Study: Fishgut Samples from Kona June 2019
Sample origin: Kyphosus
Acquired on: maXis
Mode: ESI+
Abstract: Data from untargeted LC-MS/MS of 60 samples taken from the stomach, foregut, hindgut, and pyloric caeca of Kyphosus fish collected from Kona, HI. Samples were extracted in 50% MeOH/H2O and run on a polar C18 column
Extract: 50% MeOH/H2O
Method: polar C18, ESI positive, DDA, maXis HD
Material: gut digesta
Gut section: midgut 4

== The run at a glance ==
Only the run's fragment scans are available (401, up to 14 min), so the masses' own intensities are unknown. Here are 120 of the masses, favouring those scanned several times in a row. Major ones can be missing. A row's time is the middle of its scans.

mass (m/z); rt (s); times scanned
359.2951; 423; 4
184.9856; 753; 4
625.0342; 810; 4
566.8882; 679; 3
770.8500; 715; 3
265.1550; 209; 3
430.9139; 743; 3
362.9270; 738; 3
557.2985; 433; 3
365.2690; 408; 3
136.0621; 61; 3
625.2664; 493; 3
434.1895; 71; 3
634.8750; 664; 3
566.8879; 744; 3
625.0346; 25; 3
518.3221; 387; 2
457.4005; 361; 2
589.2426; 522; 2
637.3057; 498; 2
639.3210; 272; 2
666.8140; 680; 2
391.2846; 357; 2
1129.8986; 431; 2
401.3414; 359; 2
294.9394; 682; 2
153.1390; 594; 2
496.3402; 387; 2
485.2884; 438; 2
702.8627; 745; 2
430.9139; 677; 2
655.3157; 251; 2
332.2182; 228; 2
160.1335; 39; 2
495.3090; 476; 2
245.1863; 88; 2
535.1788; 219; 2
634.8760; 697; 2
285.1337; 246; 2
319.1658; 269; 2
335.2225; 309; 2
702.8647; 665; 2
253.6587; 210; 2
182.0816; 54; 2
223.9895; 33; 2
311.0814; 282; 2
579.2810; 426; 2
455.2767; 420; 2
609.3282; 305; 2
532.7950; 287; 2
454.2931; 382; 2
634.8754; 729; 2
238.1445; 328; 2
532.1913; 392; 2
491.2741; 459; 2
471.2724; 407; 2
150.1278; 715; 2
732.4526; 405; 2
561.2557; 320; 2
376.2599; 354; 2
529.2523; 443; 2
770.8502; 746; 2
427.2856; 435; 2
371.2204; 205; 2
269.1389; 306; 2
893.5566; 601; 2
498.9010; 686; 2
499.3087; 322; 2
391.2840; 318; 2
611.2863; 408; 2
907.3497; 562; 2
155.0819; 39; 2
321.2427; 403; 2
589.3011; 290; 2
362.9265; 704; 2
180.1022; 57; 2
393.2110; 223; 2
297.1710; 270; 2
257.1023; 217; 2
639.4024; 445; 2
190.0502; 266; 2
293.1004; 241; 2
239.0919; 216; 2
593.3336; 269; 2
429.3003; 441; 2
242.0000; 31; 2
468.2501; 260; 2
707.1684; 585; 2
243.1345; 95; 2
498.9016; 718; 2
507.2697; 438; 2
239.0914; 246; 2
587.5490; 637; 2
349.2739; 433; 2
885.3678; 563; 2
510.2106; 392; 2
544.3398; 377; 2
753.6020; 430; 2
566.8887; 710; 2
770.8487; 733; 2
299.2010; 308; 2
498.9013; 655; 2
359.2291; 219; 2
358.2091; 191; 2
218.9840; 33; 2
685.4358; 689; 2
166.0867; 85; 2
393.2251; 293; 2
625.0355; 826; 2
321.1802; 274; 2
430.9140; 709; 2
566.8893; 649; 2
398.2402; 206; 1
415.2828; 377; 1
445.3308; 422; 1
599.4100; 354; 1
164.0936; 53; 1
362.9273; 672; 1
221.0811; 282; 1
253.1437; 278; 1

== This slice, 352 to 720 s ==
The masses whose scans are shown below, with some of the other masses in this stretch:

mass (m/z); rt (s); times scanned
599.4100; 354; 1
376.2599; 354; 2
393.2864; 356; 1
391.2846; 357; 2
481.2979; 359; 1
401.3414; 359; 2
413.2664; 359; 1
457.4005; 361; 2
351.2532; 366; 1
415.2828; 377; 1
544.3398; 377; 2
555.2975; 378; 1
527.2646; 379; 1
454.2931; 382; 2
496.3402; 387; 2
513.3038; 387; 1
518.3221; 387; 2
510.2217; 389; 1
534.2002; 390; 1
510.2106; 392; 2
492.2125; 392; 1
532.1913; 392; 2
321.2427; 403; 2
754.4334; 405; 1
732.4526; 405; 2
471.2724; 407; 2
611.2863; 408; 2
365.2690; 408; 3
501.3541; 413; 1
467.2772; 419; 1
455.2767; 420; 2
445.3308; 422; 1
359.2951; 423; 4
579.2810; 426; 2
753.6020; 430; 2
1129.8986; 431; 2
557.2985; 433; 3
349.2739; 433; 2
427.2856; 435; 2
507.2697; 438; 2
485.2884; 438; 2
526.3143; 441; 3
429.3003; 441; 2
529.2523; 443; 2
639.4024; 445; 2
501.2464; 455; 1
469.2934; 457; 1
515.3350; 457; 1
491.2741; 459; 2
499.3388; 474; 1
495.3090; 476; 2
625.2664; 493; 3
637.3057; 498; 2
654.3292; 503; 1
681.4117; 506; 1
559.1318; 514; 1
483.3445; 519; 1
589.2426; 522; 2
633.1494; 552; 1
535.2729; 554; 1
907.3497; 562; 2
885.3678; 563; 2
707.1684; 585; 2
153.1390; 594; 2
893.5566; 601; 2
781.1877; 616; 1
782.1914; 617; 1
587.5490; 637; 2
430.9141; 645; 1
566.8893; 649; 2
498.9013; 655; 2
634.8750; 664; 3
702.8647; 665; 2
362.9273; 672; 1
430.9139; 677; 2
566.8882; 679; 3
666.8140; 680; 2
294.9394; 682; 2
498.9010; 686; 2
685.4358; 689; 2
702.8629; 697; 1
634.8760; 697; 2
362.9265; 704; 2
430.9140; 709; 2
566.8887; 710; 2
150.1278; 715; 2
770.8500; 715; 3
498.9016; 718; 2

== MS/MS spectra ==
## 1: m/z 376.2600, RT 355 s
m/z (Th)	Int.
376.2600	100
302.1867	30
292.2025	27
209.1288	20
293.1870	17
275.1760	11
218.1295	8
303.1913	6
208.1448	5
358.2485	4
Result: [M+H]+ of C21H33N3O3; best candidate, uncertain: CC(C)(C)C(=O)Nc1cc(NC(=O)C(C)(C)C)cc(NC(=O)C(C)(C)C)c1. Confidence 0.70.
Ranked candidates for C21H33N3O3 [M+H]+: CC(C)(C)C(=O)Nc1cc(NC(=O)C(C)(C)C)cc(NC(=O)C(C)(C)C)c1 70%; something else 30%
Peak assignments: 208.1448 C11H18N3O+ (loss of C10H16O2); 209.1288 C11H17N2O2+ (loss of C10H17NO); 218.1295 C12H16N3O+ (loss of C9H18O2); 275.1760 C16H23N2O2+ (loss of C5H11NO); 292.2025 C16H26N3O2+ (loss of C5H8O); 293.1870 C16H25N2O3+ (loss of C5H9N); 302.1867 C17H24N3O2+ (loss of C4H10O); 358.2485 C21H32N3O2+ (loss of H2O); 376.2600 precursor

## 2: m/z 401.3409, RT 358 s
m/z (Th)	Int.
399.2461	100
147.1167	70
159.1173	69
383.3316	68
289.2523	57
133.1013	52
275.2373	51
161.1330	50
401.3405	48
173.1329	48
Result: Ion formula C27H45O2+; adduct and structure open. Confidence 1.00.
Peak assignments: 133.1013 C10H13+; 147.1167 C11H15+; 159.1173 C12H15+; 161.1330 C12H17+; 173.1329 C13H17+; 275.2373 C19H31O+ (loss of C8H14O); 289.2523 C20H33O+ (loss of C7H12O); 383.3316 C27H43O+ (loss of H2O); 401.3405 precursor

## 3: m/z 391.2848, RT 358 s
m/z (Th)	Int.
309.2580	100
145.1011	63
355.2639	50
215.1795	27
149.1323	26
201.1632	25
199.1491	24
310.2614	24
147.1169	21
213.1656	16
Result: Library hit: 12-Ketolithocholic acid; C24H38O4; [M+H]+; CC(CCC(=O)O)C1CCC2C3CCC4CC(O)CCC4(C)C3CC(=O)C12C.
Peak assignments: 145.1011 C11H13+; 147.1169 C11H15+; 149.1323 C11H17+; 199.1491 C15H19+ (loss of C9H20O4); 201.1632 C15H21+ (loss of C9H18O4); 213.1656 C16H21+ (loss of C8H18O4); 215.1795 C16H23+ (loss of C8H16O4); 309.2580 C23H33+; 355.2639 C24H35O2+ (loss of 2 H2O)

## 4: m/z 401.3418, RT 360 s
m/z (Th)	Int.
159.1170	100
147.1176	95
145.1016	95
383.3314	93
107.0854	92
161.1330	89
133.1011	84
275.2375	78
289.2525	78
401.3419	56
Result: Ion formula C27H45O2+; adduct and structure open. Confidence 1.00.
Peak assignments: 107.0854 C8H11+; 133.1011 C10H13+; 145.1016 C11H13+; 147.1176 C11H15+; 159.1170 C12H15+; 161.1330 C12H17+; 275.2375 C19H31O+ (loss of C8H14O); 289.2525 C20H33O+ (loss of C7H12O); 383.3314 C27H43O+ (loss of H2O); 401.3419 precursor

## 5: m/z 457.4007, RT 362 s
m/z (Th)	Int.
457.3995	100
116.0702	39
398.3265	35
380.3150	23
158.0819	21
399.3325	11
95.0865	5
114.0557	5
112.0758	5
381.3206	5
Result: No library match. Tentative formulas, best first: C26H53N2O4+, score 0.35. Losses from the precursor: C3H9N to 398.3265. Small ions: 116.0702 C5H10NO2+, 114.0557 C5H8NO2+, 95.0865 C7H11+.

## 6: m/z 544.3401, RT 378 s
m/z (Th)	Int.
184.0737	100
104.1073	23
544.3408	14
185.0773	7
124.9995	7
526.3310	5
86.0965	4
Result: LPC 20:4, C28H50NO7P, [M+H]+; lysophosphatidylcholine by its class-specific fragments. The chain is known only by its carbons and double bonds.
Peak assignments: 104.1073 C5H14NO+; 124.9995 C2H6O4P+; 184.0737 C5H15NO4P+; 526.3310 C28H49NO6P+ (loss of H2O); 544.3408 precursor

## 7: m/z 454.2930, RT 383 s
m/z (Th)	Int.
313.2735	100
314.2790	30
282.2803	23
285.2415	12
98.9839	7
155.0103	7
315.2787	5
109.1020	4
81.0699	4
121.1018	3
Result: Level 3: LPE 16:0 | C21H44NO7P | [M+H]+.
Peak assignments: 98.9839 H4O4P+; 109.1020 C8H13+; 155.0103 C3H8O5P+; 282.2803 C18H36NO+ (loss of C3H9O6P); 285.2415 C17H33O3+ (loss of C4H12NO4P); 313.2735 C19H37O3+ (loss of C2H8NO4P)

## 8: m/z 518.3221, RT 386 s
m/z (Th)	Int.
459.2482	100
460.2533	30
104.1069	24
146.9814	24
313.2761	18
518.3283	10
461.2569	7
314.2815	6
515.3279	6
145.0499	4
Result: Tentative: LPC 16:0 (C24H50NO7P, [M+Na]+). Branching and the place of the chain on the backbone are not determined.
Peak assignments: 104.1069 C5H14NO+; 146.9814 C2H5NaO4P+; 313.2761 C19H37O3+; 459.2482 C21H41NaO7P+ (loss of C3H9N); 518.3283 precursor

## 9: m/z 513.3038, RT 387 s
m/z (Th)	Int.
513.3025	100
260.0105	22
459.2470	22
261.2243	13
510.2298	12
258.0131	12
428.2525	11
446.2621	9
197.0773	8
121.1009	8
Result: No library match. No confident formula.

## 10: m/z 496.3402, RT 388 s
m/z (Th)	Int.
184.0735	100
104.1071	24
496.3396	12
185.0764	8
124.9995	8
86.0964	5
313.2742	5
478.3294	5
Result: Appears at about the same time as scan 8, and the two masses fit one molecule, C24H50NO7P, as [M+Na]+ there and [M+H]+ here. [M+H]+ of LPC 16:0, C24H50NO7P (rule-based lipid annotation). Branching and the place of the chain on the backbone are not determined.
Peak assignments: 86.0964 C5H12N+; 104.1071 C5H14NO+; 124.9995 C2H6O4P+; 184.0735 C5H15NO4P+; 313.2742 C19H37O3+ (loss of C5H14NO4P); 478.3294 C24H49NO6P+ (loss of H2O); 496.3396 precursor

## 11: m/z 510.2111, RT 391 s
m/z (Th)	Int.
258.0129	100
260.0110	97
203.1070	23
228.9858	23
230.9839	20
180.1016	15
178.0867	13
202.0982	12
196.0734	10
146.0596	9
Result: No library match. Tentative formulas, best first: C21H37NO11P+, score 0.11.

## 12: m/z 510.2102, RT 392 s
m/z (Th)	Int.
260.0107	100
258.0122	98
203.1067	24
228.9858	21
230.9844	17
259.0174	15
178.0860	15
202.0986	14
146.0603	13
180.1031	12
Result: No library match. No confident formula.

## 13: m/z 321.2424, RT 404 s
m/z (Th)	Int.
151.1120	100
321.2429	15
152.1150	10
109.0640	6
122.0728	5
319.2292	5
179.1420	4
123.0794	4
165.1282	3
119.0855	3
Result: Tentatively 11-(3,4-dimethyl-5-propylfuran-2-yl)undec-10-enoic acid, CCCc1oc(C=CCCCCCCCCC(=O)O)c(C)c1C or a related isomer (C20H32O3, [M+H]+). Confidence 0.61.
Peak assignments: 109.0640 C7H9O+; 123.0794 C8H11O+ (loss of C12H22O2); 151.1120 C10H15O+ (loss of C10H18O2); 179.1420 C12H19O+ (loss of C8H14O2); 321.2429 precursor

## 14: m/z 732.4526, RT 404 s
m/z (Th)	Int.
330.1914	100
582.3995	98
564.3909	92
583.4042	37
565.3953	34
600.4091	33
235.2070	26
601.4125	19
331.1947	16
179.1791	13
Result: C37H66NO13+; most likely C37H65NO13 as [M+H]+. No structure assigned. Confidence 0.78.
Peak assignments: 179.1791 C13H23+; 235.2070 C16H27O+; 330.1914 C16H28NO6+; 564.3909 C32H54NO7+ (loss of C5H12O6); 582.3995 C32H56NO8+ (loss of C5H10O5); 600.4091 C32H58NO9+ (loss of C5H8O4)

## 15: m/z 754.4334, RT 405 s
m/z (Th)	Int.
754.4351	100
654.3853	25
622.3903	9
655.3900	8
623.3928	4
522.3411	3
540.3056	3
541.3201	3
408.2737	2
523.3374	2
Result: Comes out with scan 14, and the two masses fit one molecule, C37H65NO13, as [M+H]+ there and [M+Na]+ here. That would make the ion C37H65NNaO13+.
Peak assignments: 540.3056 C24H46NO12+; 541.3201 C25H49O12+; 754.4351 precursor

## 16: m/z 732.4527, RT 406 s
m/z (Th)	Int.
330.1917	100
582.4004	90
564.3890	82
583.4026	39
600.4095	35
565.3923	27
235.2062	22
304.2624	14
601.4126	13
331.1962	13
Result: C37H66NO13+; most likely C37H65NO13 as [M+H]+. No structure assigned. Confidence 0.78.
Peak assignments: 235.2062 C16H27O+; 304.2624 C20H34NO+; 330.1917 C16H28NO6+; 564.3890 C32H54NO7+ (loss of C5H12O6); 582.4004 C32H56NO8+ (loss of C5H10O5); 600.4095 C32H58NO9+ (loss of C5H8O4)

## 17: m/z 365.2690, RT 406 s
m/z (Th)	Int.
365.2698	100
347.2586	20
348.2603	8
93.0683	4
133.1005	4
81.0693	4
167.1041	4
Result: Ion formula probably C22H37O4+. Confidence 0.72.
Ranked candidates for C22H36O4 [M+H]+: CCCC12CCCC(O1)C1(C(=O)OC)CCCCCCCCCC2C1=O 16%; something else 84%
Peak assignments: 81.0693 C6H9+; 133.1005 C10H13+; 347.2586 C22H35O3+ (loss of H2O); 365.2698 precursor

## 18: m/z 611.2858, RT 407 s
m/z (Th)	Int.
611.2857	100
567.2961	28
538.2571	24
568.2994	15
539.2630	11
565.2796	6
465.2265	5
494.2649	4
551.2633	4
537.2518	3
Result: C35H39N4O6+; most likely C35H38N4O6 as [M+H]+. No structure assigned. Confidence 0.96.
Peak assignments: 537.2518 C32H33N4O4+ (loss of C3H6O2); 538.2571 C34H36NO5+ (loss of CH3N3O); 551.2633 C33H35N4O4+ (loss of C2H4O2); 565.2796 C34H37N4O4+ (loss of CH2O2); 567.2961 C34H39N4O4+ (loss of CO2); 611.2857 precursor

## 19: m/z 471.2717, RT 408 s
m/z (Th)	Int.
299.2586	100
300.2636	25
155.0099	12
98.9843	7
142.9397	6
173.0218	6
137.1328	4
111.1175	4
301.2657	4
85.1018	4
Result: [M+H]+ of LPG 15:0, C21H43O9P. Confidence 0.95.
Peak assignments: 98.9843 H4O4P+; 137.1328 C10H17+; 155.0099 C3H8O5P+; 173.0218 C3H10O6P+; 299.2586 C18H35O3+ (loss of C3H9O6P)

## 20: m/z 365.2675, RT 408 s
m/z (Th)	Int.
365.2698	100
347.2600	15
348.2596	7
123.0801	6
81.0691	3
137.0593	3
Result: Ion formula probably C22H37O4+. Confidence 0.64.
Ranked candidates for C22H36O4 [M+H]+: CC(C)=CCC1C(=O)C(C(=O)CC(C)C)=C(O)C1(C)C(O)CCC(C)C 11%; something else 89%
Peak assignments: 81.0691 C6H9+; 123.0801 C8H11O+; 137.0593 C8H9O2+; 347.2600 C22H35O3+ (loss of H2O); 365.2698 precursor

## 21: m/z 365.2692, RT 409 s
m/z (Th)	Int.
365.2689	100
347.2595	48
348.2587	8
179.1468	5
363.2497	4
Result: Ion formula probably C22H37O4+. Confidence 0.90.
Peak assignments: 347.2595 C22H35O3+ (loss of H2O); 365.2689 precursor

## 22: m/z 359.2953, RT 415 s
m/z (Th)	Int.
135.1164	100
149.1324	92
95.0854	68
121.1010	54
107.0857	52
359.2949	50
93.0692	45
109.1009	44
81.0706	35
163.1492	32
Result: [M+H-H2O]+, C24H40O3, CC(CCC(=O)O)C1CCC2C3CCC4CC(O)CCC4(C)C3CCC12C, Lithocholic acid [level 2].
Peak assignments: 81.0706 C6H9+; 93.0692 C7H9+; 95.0854 C7H11+; 107.0857 C8H11+; 109.1009 C8H13+; 121.1010 C9H13+; 135.1164 C10H15+; 149.1324 C11H17+; 163.1492 C12H19+ (loss of C12H20O2); 359.2949 precursor

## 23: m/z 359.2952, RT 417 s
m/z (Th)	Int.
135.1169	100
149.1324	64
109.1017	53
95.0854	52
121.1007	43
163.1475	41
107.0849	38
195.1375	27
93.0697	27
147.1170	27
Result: [M+H-H2O]+, C24H40O3, CC(CCC(=O)O)C1CCC2C3CCC4CC(O)CCC4(C)C3CCC12C, Lithocholic acid [level 2].
Peak assignments: 93.0697 C7H9+; 95.0854 C7H11+; 107.0849 C8H11+; 109.1017 C8H13+; 121.1007 C9H13+; 135.1169 C10H15+; 147.1170 C11H15+; 149.1324 C11H17+; 163.1475 C12H19+ (loss of C12H20O2); 195.1375 C12H19O2+ (loss of C12H20)

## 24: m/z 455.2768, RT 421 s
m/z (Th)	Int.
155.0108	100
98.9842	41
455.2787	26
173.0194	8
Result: C21H44O8P+; most likely C21H43O8P as [M+H]+. No structure assigned. Confidence 0.97.
Peak assignments: 98.9842 H4O4P+; 155.0108 C3H8O5P+; 455.2787 precursor

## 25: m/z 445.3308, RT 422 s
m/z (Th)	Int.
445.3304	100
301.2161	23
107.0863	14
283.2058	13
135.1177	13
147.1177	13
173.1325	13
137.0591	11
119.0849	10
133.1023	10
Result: Ion formula probably C28H45O4+. Confidence 0.85.
Peak assignments: 107.0863 C8H11+; 119.0849 C9H11+; 133.1023 C10H13+; 135.1177 C10H15+; 137.0591 C8H9O2+; 147.1177 C11H15+; 173.1325 C13H17+; 283.2058 C20H27O+ (loss of C8H18O3); 301.2161 C20H29O2+ (loss of C8H16O2); 445.3304 precursor

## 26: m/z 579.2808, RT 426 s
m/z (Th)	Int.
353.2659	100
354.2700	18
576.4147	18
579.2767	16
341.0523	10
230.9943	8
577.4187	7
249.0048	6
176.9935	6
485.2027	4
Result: Likely the lipid SQMG 16:0 (C25H48O11S, [M+Na]+). Confidence 0.72.
Peak assignments: 353.2659 C19H38NaO4+; 579.2767 precursor

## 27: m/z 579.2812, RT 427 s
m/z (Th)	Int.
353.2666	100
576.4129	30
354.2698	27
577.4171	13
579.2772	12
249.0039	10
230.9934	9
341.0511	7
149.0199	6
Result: Likely the lipid SQMG 16:0 (C25H48O11S, [M+Na]+). Confidence 0.73.
Peak assignments: 341.0511 C9H18NaO10S+; 579.2772 precursor

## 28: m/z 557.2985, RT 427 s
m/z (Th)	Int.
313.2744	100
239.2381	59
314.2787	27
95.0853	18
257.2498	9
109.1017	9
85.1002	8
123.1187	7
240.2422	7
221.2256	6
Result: A weak lead: SQMG 16:0, C25H48O11S, [M+H]+. Confidence 0.65.
Peak assignments: 85.1002 C6H13+; 95.0853 C7H11+; 109.1017 C8H13+; 221.2256 C16H29+; 239.2381 C16H31O+; 257.2498 C16H33O2+; 313.2744 C19H37O3+

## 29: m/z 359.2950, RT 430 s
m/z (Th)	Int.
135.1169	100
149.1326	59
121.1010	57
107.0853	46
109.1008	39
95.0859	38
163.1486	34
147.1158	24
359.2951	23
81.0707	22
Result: Ion formula C24H39O2+; adduct and structure open. Confidence 1.00.
Peak assignments: 81.0707 C6H9+; 95.0859 C7H11+; 107.0853 C8H11+; 109.1008 C8H13+; 121.1010 C9H13+; 135.1169 C10H15+; 147.1158 C11H15+; 149.1326 C11H17+; 163.1486 C12H19+ (loss of C12H20O2); 359.2951 precursor

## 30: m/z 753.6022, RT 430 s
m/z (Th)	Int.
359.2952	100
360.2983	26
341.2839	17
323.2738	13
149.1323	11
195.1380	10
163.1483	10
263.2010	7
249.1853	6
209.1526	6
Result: Ion formula C48H81O6+; adduct and structure open. Confidence 1.00.
Peak assignments: 149.1323 C11H17+; 163.1483 C12H19+; 195.1380 C12H19O2+; 209.1526 C13H21O2+; 249.1853 C16H25O2+; 263.2010 C17H27O2+; 323.2738 C24H35+; 341.2839 C24H37O+; 359.2952 C24H39O2+

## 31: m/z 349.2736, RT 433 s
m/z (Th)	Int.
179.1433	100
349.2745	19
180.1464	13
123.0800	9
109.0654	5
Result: Ion formula C22H37O3+; adduct and structure open. Confidence 1.00.
Peak assignments: 109.0654 C7H9O+; 123.0800 C8H11O+; 179.1433 C12H19O+ (loss of C10H18O2); 349.2745 precursor

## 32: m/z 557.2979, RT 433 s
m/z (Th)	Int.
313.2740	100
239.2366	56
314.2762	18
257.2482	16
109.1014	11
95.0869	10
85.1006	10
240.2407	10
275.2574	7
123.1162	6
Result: A weak lead: SQMG 16:0, C25H48O11S, [M+H]+. Confidence 0.66.
Peak assignments: 85.1006 C6H13+; 95.0869 C7H11+; 109.1014 C8H13+; 123.1162 C9H15+; 239.2366 C16H31O+; 257.2482 C16H33O2+; 275.2574 C16H35O3+; 313.2740 C19H37O3+

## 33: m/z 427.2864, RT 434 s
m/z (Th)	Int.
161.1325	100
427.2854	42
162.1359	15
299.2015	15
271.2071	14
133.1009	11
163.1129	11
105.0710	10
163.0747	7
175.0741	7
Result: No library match. No confident formula. Small ions: 163.1129 C11H15O+, 161.1325 C12H17+, 105.0710 C8H9+.

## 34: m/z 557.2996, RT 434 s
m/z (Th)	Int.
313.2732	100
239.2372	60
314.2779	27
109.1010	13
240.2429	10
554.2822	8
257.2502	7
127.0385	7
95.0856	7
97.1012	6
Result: A weak lead: SQMG 16:0, C25H48O11S, [M+H]+. Confidence 0.65.
Peak assignments: 95.0856 C7H11+; 97.1012 C7H13+; 109.1010 C8H13+; 127.0385 C6H7O3+; 239.2372 C16H31O+; 313.2732 C19H37O3+

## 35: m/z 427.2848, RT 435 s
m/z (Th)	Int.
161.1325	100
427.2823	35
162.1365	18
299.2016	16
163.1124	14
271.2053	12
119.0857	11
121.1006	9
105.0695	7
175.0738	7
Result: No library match. No confident formula. Small ions: 161.1325 C12H17+, 119.0857 C9H11+.

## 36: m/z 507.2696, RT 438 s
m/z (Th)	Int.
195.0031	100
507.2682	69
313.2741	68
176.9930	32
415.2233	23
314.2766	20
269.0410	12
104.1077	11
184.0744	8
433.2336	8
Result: Likely the lipid LPG 16:0 (C22H45O9P, [M+Na]+). A better scan would help confirm this. Confidence 0.86.
Peak assignments: 176.9930 C3H7NaO5P+; 195.0031 C3H9NaO6P+; 313.2741 C19H37O3+ (loss of C3H8NaO6P); 507.2682 precursor

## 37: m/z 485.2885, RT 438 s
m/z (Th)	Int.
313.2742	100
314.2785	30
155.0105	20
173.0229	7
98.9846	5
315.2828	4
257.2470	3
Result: Appears at about the same time as scan 36, and together they fit one molecule, C22H45O9P, as [M+Na]+ there and [M+H]+ here. LPG 16:0, C22H45O9P, [M+H]+ (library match).
Peak assignments: 155.0105 C3H8O5P+; 257.2470 C16H33O2+; 313.2742 C19H37O3+ (loss of C3H9O6P)

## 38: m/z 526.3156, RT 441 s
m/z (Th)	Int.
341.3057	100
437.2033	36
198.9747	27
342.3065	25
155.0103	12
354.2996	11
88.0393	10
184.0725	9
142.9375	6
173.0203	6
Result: A weak lead: LPS 18:0, C24H48NO9P, [M+H]+. Confidence 0.52.
Peak assignments: 88.0393 C3H6NO2+; 155.0103 C3H8O5P+; 173.0203 C3H10O6P+; 184.0725 C5H15NO4P+; 341.3057 C21H41O3+ (loss of C3H8NO6P); 354.2996 C21H40NO3+ (loss of C3H9O6P)

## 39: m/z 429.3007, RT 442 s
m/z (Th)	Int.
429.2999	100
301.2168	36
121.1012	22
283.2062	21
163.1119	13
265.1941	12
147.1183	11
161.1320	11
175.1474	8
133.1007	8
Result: Ion formula C27H41O4+; adduct and structure open. Confidence 0.99.
Ranked candidates for C27H40O4 [M+H]+: CC(=O)OC1CC2C3(C)CCCC(C)(C)C3CCC2(C)C2CC=C(C=O)C(C=O)C12C 12%; something else 88%
Peak assignments: 121.1012 C9H13+; 133.1007 C10H13+; 147.1183 C11H15+; 161.1320 C12H17+; 163.1119 C11H15O+; 175.1474 C13H19+; 265.1941 C20H25+ (loss of C7H16O4); 283.2062 C20H27O+ (loss of C7H14O3); 301.2168 C20H29O2+ (loss of C7H12O2); 429.2999 precursor

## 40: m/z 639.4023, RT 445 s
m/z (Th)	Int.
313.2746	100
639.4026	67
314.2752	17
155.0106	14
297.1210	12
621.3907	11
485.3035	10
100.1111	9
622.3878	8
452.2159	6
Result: C40H56NaO5+; most likely C40H56O5 as [M+Na]+. No structure assigned. A better scan would help confirm this. Confidence 0.83.
Ranked candidates for C40H56O5 [M+Na]+: Fucoxanthinol, CC(C=C=C1C(C)(C)CC(O)CC1(C)O)=CC=CC(C)=CC=CC=C(C)C=CC=C(C)C(=O)CC12OC1(C)CC(O)CC2(C)C 14%; Allenicmytiloxanthin, CC(C=C=C1C(C)(C)CC(O)CC1(C)O)=CC=CC(C)=CC=CC=C(C)C=CC=C(C)C(O)=CC(=O)C1(C)CC(O)CC1(C)C 3%; something else 83%
Peak assignments: 313.2746 C19H37O3+; 621.3907 C40H54NaO4+ (loss of H2O); 639.4026 precursor

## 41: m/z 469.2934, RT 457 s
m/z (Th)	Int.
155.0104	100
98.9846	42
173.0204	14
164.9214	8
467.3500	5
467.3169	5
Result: A weak lead: LPG O-16:1, C22H45O8P, [M+H]+. Confidence 0.69.
Peak assignments: 98.9846 H4O4P+; 155.0104 C3H8O5P+; 173.0204 C3H10O6P+

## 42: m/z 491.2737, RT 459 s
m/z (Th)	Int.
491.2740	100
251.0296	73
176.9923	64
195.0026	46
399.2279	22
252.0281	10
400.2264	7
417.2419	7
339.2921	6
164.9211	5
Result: Comes out with scan 41, and together they fit one molecule, C22H45O8P, as [M+H]+ there and [M+Na]+ here. A weak lead: LPG O-16:1, C22H45O8P, [M+Na]+. Confidence 0.70.
Peak assignments: 176.9923 C3H7NaO5P+; 195.0026 C3H9NaO6P+; 251.0296 C6H13NaO7P+; 339.2921 C21H39O3+; 417.2419 C21H38O6P+; 491.2740 precursor

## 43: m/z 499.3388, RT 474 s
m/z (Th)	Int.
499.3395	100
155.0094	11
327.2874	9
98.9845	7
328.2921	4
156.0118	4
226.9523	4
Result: A weak lead: LPG O-18:0, C24H51O8P, [M+H]+. Confidence 0.56.
Peak assignments: 98.9845 H4O4P+; 155.0094 C3H8O5P+; 327.2874 C20H39O3+; 499.3395 precursor

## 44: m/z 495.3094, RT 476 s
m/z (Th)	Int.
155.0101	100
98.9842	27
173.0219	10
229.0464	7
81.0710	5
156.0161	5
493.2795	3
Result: C24H48O8P+; most likely C24H47O8P as [M+H]+. No structure assigned. Confidence 0.97.
Peak assignments: 81.0710 C6H9+; 98.9842 H4O4P+; 155.0101 C3H8O5P+; 173.0219 C3H10O6P+; 229.0464 C6H14O7P+

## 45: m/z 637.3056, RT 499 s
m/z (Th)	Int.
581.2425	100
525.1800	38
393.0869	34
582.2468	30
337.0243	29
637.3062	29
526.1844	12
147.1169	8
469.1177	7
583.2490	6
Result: Ion formula probably C33H51O8P2+. Confidence 0.58.
Peak assignments: 147.1169 C11H15+; 393.0869 C15H23O8P2+; 469.1177 C21H27O8P2+ (loss of C12H24); 525.1800 C25H35O8P2+ (loss of C8H16); 581.2425 C29H43O8P2+ (loss of C4H8); 637.3062 precursor

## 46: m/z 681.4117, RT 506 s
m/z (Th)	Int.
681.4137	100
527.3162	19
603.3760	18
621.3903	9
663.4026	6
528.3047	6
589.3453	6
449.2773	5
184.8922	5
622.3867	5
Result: Ion formula C42H58NaO6+; adduct and structure open. A better scan would help confirm this.

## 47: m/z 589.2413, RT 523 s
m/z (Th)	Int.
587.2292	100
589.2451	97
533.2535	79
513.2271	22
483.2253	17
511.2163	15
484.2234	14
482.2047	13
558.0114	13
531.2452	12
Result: C35H33N4O5+; most likely C35H32N4O5 as [M+H]+. No structure assigned.

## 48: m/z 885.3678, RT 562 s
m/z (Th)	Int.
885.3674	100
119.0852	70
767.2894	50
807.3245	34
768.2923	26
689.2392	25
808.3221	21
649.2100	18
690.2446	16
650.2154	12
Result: [M+H]+ of C53H58O8P2; best candidate, uncertain: CC(C)(c1ccccc1)c1ccc(OP2(=O)OCC3(CO2)COP(=O)(Oc2ccc(C(C)(C)c4ccccc4)cc2C(C)(C)c2ccccc2)OC3)c(C(C)(C)c2ccccc2)c1. Confidence 0.55.
Ranked candidates for C53H58O8P2 [M+H]+: CC(C)(c1ccccc1)c1ccc(OP2(=O)OCC3(CO2)COP(=O)(Oc2ccc(C(C)(C)c4ccccc4)cc2C(C)(C)c2ccccc2)OC3)c(C(C)(C)c2ccccc2)c1 55%; something else 45%
Peak assignments: 119.0852 C9H11+; 689.2392 C38H43O8P2+ (loss of C15H16); 807.3245 C47H53O8P2+ (loss of C6H6); 885.3674 precursor

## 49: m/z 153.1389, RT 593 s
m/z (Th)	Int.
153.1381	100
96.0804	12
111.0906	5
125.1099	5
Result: Ion formula C9H17N2+; adduct and structure open. Confidence 1.00.
Peak assignments: 96.0804 C6H10N+ (loss of C3H7N); 111.0906 C6H11N2+ (loss of C3H6); 153.1381 precursor

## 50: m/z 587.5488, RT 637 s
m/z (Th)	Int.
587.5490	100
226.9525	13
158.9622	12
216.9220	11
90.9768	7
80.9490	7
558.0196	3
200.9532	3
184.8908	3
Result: Likely inorganic or metal-containing ion. Confidence 0.80.

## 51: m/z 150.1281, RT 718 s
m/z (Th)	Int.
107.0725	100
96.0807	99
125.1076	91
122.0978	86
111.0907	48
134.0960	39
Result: Ion formula C10H16N+; adduct and structure open. Confidence 1.00.
Peak assignments: 96.0807 C6H10N+ (loss of C4H6); 122.0978 C8H12N+ (loss of C2H4); 134.0960 C9H12N+ (loss of CH4)

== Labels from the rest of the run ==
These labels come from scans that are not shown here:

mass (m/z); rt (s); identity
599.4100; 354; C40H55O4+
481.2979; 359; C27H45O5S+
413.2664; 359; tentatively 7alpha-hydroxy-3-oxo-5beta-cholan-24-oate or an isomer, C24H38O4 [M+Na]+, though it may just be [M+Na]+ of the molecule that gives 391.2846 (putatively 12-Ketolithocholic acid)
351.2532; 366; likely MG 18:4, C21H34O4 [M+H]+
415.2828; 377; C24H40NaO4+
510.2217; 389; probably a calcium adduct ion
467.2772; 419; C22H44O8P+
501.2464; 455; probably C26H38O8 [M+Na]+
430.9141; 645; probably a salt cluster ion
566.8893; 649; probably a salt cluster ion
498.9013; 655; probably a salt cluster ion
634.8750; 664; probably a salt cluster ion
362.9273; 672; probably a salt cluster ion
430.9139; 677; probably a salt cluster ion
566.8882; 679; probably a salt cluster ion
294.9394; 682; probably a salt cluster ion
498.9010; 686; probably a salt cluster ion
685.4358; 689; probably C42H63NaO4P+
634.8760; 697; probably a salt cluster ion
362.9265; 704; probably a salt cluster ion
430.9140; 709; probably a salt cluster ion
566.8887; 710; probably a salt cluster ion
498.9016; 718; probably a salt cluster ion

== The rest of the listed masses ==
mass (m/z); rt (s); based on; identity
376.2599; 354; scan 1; tentatively CC(C)(C)C(=O)Nc1cc(NC(=O)C(C)(C)C)cc(NC(=O)C(C)(C)C)c1, C21H33N3O3 [M+H]+, usually a lab contaminant
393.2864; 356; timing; probably [M+NH4]+ of the molecule that gives 376.2599 (C21H33N3O3), usually a lab contaminant
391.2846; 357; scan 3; putatively 12-Ketolithocholic acid, C24H38O4 [M+H]+
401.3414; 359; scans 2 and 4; C27H45O2+
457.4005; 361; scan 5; not assigned
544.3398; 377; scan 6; LPC 20:4, C28H50NO7P [M+H]+
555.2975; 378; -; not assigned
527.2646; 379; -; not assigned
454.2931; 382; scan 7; LPE 16:0, C21H44NO7P [M+H]+
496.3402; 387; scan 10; LPC 16:0, C24H50NO7P [M+H]+
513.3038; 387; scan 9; not assigned
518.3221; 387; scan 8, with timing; probably [M+Na]+ of the molecule that gives 496.3402 (LPC 16:0)
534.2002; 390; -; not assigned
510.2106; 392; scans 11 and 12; not assigned
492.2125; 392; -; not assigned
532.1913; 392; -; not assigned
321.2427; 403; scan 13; tentatively 11-(3,4-dimethyl-5-propylfuran-2-yl)undec-10-enoic acid or an isomer, C20H32O3 [M+H]+
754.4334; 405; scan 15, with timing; probably [M+Na]+ of the molecule that gives 732.4526 (C37H65NO13)
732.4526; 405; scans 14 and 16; probably C37H65NO13 [M+H]+
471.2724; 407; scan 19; LPG 15:0, C21H43O9P [M+H]+
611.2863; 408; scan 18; probably C35H38N4O6 [M+H]+
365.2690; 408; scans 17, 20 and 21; tentatively C22H37O4+
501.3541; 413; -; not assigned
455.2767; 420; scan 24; probably C21H43O8P [M+H]+
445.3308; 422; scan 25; tentatively C28H45O4+
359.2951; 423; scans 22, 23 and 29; putatively Lithocholic acid, C24H40O3 [M+H-H2O]+
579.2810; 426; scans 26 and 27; likely SQMG 16:0, C25H48O11S [M+Na]+
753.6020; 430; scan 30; C48H81O6+
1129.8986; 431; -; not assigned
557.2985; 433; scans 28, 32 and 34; tentatively SQMG 16:0, C25H48O11S [M+H]+
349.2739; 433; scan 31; C22H37O3+
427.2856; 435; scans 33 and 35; not assigned
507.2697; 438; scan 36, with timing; probably [M+Na]+ of the molecule that gives 485.2884 (putatively LPG 16:0)
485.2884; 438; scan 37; putatively LPG 16:0, C22H45O9P [M+H]+
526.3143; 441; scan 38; tentatively LPS 18:0, C24H48NO9P [M+H]+
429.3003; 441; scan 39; C27H41O4+
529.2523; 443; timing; probably [M+2Na-H]+ of the molecule that gives 485.2884 (putatively LPG 16:0)
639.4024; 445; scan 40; probably C40H56O5 [M+Na]+
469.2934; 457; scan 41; tentatively LPG O-16:1, C22H45O8P [M+H]+
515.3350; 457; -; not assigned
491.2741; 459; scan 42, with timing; probably [M+Na]+ of the molecule that gives 469.2934 (tentatively LPG O-16:1)
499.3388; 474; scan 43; tentatively LPG O-18:0, C24H51O8P [M+H]+
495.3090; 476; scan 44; probably C24H47O8P [M+H]+
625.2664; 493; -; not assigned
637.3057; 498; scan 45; tentatively C33H51O8P2+
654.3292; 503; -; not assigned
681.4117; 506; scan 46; probably C42H58NaO6+
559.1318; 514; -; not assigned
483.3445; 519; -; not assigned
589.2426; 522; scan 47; probably C35H32N4O5 [M+H]+
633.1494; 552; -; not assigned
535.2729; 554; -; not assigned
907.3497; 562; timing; probably [M+Na]+ of the molecule that gives 885.3678 (C53H58O8P2), usually a lab contaminant
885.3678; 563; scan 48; tentatively CC(C)(c1ccccc1)c1ccc(OP2(=O)OCC3(CO2)COP(=O)(Oc2ccc(C(C)(C)c4ccccc4)cc2C(C)(C)c2ccccc2)OC3)c(C(C)(C)c2ccccc2)c1, C53H58O8P2 [M+H]+, usually a lab contaminant
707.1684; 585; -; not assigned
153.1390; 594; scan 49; C9H17N2+
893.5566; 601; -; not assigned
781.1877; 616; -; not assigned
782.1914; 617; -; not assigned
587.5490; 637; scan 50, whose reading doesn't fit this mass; not assigned
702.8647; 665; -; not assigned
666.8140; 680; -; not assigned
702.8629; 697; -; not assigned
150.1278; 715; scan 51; C10H16N+
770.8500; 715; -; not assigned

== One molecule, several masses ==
- At 354 s, 2 masses probably come from one molecule, tentatively CC(C)(C)C(=O)Nc1cc(NC(=O)C(C)(C)C)cc(NC(=O)C(C)(C)C)c1 (C21H33N3O3), usually a lab contaminant: 376.2599 [M+H]+ and 393.2864 [M+NH4]+.
- At 387 s, 2 masses probably come from one molecule, LPC 16:0 (C24H50NO7P): 496.3402 [M+H]+ and 518.3221 [M+Na]+.
- At 405 s, 2 masses probably come from one molecule, C37H65NO13: 732.4526 [M+H]+ and 754.4334 [M+Na]+.
- At 438 s, 3 masses probably come from one molecule, putatively LPG 16:0 (C22H45O9P): 485.2884 [M+H]+, 507.2697 [M+Na]+ and 529.2523 [M+2Na-H]+.
- At 457 s, 2 masses probably come from one molecule, tentatively LPG O-16:1 (C22H45O8P): 469.2934 [M+H]+ and 491.2741 [M+Na]+.
- At 563 s, 2 masses probably come from one molecule, tentatively CC(C)(c1ccccc1)c1ccc(OP2(=O)OCC3(CO2)COP(=O)(Oc2ccc(C(C)(C)c4ccccc4)cc2C(C)(C)c2ccccc2)OC3)c(C(C)(C)c2ccccc2)c1 (C53H58O8P2), usually a lab contaminant: 885.3678 [M+H]+ and 907.3497 [M+Na]+.